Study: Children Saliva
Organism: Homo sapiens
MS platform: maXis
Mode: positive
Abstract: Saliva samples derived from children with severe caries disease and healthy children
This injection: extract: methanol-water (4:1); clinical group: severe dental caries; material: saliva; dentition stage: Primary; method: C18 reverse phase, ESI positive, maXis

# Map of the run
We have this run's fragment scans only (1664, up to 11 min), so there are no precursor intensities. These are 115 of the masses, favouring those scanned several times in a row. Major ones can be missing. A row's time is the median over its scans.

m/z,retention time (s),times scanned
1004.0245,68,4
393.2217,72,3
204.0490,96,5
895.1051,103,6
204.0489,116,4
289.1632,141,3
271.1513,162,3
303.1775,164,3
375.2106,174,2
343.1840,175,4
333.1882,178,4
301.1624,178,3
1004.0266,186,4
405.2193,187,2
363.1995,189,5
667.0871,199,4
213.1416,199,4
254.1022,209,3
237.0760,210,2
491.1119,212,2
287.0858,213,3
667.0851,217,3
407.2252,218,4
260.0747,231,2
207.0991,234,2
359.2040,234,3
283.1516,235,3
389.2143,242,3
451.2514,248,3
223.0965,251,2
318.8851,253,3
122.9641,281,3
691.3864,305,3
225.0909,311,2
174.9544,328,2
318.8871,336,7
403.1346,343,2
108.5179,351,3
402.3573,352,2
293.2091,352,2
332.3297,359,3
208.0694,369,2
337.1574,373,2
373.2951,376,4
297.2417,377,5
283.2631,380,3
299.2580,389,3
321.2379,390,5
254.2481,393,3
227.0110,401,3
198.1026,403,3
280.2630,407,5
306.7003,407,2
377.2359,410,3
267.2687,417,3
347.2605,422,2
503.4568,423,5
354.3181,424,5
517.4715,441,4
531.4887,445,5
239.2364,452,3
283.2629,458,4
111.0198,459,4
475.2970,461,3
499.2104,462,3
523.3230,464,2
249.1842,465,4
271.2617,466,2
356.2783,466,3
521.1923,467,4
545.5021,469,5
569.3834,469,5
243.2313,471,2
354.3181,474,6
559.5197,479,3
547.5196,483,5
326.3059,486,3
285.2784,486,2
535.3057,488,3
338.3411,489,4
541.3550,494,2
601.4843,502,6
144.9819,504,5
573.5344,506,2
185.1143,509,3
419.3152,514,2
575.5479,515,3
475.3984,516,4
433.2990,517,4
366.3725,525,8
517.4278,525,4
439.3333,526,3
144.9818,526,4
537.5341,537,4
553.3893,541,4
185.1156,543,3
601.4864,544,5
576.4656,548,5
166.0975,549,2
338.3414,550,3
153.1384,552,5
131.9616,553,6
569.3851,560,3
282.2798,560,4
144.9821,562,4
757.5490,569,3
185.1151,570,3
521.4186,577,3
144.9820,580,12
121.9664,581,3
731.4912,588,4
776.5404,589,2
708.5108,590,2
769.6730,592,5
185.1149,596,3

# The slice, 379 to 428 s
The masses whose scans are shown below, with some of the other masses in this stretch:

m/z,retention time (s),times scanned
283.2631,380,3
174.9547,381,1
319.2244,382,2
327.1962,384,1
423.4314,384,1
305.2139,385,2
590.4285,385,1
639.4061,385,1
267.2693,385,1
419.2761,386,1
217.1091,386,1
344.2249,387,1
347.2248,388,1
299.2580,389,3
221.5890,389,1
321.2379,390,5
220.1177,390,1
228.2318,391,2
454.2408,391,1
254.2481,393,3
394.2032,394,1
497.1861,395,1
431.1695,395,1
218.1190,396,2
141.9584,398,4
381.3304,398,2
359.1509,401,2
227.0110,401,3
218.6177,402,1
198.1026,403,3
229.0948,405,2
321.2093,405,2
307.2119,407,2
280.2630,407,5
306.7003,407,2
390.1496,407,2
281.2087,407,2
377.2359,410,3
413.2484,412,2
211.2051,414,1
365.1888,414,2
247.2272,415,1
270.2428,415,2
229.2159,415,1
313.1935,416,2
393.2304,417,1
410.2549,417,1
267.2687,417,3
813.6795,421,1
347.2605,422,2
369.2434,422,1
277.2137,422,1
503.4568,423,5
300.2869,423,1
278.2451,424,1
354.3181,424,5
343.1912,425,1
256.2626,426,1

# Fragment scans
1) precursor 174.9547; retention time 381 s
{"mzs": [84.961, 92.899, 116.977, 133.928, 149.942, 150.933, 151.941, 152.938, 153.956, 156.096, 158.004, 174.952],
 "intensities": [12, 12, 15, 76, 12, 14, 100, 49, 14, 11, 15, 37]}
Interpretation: Likely inorganic or metal-containing ion. Confidence 0.80.

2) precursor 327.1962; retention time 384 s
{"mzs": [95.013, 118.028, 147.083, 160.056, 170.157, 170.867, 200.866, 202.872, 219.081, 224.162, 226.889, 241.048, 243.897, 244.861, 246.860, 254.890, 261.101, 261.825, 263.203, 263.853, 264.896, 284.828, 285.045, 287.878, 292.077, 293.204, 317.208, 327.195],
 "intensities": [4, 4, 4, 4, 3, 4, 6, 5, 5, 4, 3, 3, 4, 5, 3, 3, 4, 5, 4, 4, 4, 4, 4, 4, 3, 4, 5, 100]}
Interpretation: Ion formula probably C21H27O3+. This scan alone may not settle the call.

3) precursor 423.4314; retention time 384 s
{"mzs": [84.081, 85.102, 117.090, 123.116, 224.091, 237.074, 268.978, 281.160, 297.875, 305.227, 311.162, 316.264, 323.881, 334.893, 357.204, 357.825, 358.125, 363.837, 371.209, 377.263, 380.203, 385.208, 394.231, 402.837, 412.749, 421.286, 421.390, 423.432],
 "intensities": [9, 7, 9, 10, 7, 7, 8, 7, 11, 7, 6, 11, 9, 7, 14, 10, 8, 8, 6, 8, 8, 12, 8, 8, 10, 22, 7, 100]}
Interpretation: Ion formula probably C27H55N2O+. This scan alone may not settle the call.

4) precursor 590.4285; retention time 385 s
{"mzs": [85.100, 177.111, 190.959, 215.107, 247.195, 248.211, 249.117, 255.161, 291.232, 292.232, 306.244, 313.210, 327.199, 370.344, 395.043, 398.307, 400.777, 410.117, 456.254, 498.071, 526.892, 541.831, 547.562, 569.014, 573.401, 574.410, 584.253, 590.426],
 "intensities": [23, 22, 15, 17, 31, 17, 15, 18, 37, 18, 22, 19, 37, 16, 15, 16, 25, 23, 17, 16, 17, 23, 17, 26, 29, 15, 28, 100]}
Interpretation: Ion formula probably C31H60NO9+. This scan alone may not settle the call.

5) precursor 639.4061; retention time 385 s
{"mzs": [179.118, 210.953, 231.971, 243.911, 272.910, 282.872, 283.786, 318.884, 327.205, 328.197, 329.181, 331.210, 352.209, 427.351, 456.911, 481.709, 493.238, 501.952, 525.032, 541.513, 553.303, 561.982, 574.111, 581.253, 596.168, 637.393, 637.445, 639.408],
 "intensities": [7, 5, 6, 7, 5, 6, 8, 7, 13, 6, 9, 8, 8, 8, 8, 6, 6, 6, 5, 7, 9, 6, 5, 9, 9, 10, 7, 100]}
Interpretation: Ion formula probably C33H60NaO10+. Another ion of the same compound would help confirm this.

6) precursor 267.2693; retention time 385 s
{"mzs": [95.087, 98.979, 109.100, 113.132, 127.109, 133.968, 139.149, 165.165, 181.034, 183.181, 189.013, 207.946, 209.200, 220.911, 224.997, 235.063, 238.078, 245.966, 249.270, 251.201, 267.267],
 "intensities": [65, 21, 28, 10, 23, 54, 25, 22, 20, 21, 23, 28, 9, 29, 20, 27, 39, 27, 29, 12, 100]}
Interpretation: Ion formula probably C18H35O+. This scan alone may not settle the call. Some main peaks are unassigned, so the spectrum may be mixed.

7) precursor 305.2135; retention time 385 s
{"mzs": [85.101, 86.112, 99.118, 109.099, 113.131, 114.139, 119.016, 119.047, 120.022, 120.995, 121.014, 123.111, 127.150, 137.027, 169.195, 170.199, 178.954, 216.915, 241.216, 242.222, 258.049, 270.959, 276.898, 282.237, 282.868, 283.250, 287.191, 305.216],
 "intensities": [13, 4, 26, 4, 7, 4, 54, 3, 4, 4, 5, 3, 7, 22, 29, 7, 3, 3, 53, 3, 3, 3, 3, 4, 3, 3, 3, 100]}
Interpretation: Likely formula C16H32O3S ([M+H]+, ion C16H33O3S+). Confidence 0.85.
Peak formulas, by exact mass: 305.216 = precursor | 241.216 = C15H29O2+ (loss of CH4OS) | 169.195 = C12H25+ | 137.027 = C4H9O3S+ | 120.995 = C3H5O3S+ | 119.016 = C4H7O2S+ | 85.101 = C6H13+

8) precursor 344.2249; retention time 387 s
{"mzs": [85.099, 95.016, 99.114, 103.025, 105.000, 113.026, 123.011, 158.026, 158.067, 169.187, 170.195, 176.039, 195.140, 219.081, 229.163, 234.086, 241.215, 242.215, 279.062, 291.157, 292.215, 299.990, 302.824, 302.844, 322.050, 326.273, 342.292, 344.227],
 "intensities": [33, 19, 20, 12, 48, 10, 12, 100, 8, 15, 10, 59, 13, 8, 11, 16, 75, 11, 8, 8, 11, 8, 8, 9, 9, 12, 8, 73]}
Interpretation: Ion formula probably C18H34NO3S+. This scan alone may not settle the call.

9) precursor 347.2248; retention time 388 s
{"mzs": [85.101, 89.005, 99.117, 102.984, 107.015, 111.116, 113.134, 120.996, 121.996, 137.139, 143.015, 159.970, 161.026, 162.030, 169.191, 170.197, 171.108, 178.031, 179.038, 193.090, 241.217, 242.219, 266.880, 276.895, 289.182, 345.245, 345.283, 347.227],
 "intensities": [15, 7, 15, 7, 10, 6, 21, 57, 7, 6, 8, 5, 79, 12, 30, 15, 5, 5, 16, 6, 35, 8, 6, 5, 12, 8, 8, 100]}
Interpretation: Ion formula probably C18H35O4S+. Confidence 0.58.
Peak formulas, by exact mass: 347.227 = precursor | 289.182 = C15H29O3S+ (loss of C3H6O) | 241.217 = C15H29O2+ | 193.090 = C8H17O3S+ | 179.038 = C6H11O4S+ | 161.026 = C6H9O3S+ | 120.996 = C3H5O3S+ | 102.984 = C3H3O2S+ | 99.117 = C7H15+ | 89.005 = C3H5OS+ | 85.101 = C6H13+

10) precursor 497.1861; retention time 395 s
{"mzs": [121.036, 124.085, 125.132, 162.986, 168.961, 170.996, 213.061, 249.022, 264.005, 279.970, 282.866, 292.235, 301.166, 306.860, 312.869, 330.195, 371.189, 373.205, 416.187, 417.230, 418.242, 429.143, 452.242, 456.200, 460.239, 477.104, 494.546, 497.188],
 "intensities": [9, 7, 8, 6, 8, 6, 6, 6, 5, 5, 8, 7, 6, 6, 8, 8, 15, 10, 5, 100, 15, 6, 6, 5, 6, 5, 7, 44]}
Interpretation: Mass differences fit SO3 to 417.230.

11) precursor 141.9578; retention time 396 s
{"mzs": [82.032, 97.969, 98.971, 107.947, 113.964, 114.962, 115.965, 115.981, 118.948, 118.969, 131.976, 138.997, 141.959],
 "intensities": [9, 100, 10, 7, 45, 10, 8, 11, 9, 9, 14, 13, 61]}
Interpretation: Likely inorganic or metal-containing ion. Confidence 0.80.

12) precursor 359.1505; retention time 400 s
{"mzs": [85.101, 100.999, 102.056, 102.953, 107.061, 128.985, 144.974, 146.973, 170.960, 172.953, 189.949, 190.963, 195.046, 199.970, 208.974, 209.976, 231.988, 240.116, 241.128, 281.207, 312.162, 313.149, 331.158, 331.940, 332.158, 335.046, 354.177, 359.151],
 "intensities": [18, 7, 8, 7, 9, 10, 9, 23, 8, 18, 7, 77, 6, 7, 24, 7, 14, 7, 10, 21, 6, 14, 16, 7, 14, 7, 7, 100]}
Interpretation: No confident match or formula.

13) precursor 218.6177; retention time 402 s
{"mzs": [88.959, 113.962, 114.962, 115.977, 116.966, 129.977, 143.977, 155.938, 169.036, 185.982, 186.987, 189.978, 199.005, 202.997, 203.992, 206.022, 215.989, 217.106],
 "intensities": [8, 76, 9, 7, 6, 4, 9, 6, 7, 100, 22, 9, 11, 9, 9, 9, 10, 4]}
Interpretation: Likely inorganic or metal-containing ion. This scan alone may not settle the call. Confidence 0.68.

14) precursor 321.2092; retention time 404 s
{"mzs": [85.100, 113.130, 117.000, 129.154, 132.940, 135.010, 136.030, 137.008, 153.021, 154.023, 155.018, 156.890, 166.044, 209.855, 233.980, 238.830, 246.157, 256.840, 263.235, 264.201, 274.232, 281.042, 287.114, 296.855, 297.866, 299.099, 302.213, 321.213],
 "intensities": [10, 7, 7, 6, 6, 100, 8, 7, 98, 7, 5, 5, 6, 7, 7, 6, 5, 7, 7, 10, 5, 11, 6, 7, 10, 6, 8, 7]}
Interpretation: Candidate ion formulas, none certain: C16H33O4S+ 0.12.

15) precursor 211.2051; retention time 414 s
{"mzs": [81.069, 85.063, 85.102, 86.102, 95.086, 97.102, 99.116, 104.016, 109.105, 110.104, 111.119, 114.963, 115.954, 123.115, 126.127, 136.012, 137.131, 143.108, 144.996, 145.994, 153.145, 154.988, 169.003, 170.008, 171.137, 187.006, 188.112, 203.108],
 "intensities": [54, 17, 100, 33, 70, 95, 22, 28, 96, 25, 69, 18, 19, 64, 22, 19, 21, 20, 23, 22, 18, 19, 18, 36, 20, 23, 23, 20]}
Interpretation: Ion formula probably C14H27O+. Some main peaks are unassigned, so the spectrum may be mixed.

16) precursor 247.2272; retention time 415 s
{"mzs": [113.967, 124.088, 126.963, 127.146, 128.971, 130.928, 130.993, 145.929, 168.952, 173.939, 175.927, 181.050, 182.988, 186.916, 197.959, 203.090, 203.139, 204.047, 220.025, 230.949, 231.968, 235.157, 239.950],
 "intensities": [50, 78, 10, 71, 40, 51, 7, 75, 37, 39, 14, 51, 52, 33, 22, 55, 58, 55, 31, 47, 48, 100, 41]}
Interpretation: Ion formula probably C14H31O3+. Another ion of the same compound would help confirm this. Some main peaks are unassigned, so the spectrum may be mixed.

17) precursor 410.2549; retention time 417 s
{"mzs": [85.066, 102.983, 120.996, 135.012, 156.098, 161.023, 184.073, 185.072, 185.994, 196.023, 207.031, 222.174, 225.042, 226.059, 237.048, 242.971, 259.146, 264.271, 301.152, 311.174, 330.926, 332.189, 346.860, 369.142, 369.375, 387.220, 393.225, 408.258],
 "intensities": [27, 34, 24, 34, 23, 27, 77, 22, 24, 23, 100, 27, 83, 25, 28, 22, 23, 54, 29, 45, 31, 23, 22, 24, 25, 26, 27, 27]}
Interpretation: No annotation.

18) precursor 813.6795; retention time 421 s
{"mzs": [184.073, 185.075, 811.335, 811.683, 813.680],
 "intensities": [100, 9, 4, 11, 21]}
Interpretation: Tentatively the lipid SM 42:2;O2 (C47H93N2O6P, [M+H]+). This scan alone may not settle the call. Confidence 0.66.
Peak formulas, by exact mass: 813.680 = precursor | 184.073 = C5H15NO4P+

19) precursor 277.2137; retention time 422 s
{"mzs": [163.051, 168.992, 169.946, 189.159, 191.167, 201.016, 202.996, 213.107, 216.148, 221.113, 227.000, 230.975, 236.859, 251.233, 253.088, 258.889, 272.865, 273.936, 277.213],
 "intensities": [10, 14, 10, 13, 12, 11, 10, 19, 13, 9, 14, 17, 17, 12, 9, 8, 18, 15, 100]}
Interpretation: Composition C16H30NaO2+; not identified further. Another ion of the same compound would help confirm this. Some main peaks are unassigned, so the spectrum may be mixed.

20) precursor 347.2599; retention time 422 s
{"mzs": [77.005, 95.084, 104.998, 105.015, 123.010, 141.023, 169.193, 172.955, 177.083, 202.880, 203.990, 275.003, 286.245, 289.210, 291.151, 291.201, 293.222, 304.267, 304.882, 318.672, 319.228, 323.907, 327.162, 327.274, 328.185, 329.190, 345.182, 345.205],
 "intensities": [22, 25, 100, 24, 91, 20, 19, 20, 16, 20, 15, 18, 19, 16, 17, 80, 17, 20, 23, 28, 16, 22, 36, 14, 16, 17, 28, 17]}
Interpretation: Ion formula probably C19H39O3S+. This scan alone may not settle the call. Some main peaks are unassigned, so the spectrum may be mixed.

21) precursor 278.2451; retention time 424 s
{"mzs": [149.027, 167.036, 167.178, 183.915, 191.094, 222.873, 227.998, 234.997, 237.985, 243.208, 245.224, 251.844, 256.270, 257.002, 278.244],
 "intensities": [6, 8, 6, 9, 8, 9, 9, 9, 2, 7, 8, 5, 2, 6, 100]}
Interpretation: Ion formula probably C16H33NNaO+. Another ion of the same compound would help confirm this.

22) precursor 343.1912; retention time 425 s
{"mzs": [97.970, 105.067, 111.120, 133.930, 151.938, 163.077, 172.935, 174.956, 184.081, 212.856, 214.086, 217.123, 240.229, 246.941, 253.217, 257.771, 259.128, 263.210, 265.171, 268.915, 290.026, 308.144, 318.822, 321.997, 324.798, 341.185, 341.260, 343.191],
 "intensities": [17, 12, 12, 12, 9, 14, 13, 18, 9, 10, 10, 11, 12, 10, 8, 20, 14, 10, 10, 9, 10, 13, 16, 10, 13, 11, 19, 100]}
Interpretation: Ion formula probably C21H27O4+. Some main peaks are unassigned, so the spectrum may be mixed.

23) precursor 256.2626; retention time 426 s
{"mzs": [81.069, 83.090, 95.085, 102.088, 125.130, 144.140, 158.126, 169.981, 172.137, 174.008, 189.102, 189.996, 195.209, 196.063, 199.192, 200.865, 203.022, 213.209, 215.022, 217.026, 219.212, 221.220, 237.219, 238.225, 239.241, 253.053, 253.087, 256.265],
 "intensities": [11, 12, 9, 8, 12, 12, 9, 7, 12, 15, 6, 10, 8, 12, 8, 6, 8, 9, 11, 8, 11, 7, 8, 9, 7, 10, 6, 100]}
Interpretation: Ion formula probably C16H34NO+. This scan alone may not settle the call.

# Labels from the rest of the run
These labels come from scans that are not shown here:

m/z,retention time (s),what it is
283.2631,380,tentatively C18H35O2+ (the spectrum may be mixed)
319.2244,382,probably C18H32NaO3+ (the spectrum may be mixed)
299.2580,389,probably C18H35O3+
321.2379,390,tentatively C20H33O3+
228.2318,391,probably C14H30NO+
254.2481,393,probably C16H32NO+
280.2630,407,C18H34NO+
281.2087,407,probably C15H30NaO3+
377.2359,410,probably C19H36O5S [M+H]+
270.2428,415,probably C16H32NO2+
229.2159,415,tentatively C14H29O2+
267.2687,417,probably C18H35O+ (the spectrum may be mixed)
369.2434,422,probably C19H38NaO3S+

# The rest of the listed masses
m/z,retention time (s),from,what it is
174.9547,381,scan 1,probably an inorganic or metal-containing ion
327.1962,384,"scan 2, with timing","tentatively C21H27O3+, though it may just be [M+Na]+ of the molecule that gives 305.2139 (C16H32O3S)"
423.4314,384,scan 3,tentatively C27H55N2O+
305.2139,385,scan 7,probably C16H32O3S [M+H]+
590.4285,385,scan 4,tentatively C31H60NO9+
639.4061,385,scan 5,tentatively C33H60NaO10+
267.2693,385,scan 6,tentatively C18H35O+ (the spectrum may be mixed)
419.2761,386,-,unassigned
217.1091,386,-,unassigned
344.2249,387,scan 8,tentatively C18H34NO3S+
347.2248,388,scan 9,tentatively C18H35O4S+
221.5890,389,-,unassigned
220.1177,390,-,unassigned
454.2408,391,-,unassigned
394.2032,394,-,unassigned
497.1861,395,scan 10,unassigned
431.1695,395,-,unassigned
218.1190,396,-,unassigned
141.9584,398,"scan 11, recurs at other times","probably an inorganic or metal-containing ion (perhaps background, or a peak's tail)"
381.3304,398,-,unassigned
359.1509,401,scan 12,unassigned
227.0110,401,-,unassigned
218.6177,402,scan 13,probably an inorganic or metal-containing ion
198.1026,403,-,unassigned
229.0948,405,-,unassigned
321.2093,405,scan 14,unassigned
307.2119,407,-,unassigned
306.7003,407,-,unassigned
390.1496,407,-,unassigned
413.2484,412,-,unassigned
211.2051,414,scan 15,tentatively C14H27O+ (the spectrum may be mixed)
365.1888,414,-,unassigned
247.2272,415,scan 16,tentatively C14H31O3+ (the spectrum may be mixed)
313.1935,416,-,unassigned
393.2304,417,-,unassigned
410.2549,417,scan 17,unassigned
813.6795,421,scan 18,"tentatively SM 42:2;O2, C47H93N2O6P [M+H]+"
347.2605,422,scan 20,tentatively C19H39O3S+ (the spectrum may be mixed)
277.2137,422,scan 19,probably C16H30NaO2+ (the spectrum may be mixed)
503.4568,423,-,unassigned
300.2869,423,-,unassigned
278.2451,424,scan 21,tentatively C16H33NNaO+
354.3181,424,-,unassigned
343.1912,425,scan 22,tentatively C21H27O4+ (the spectrum may be mixed)
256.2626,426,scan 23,tentatively C16H34NO+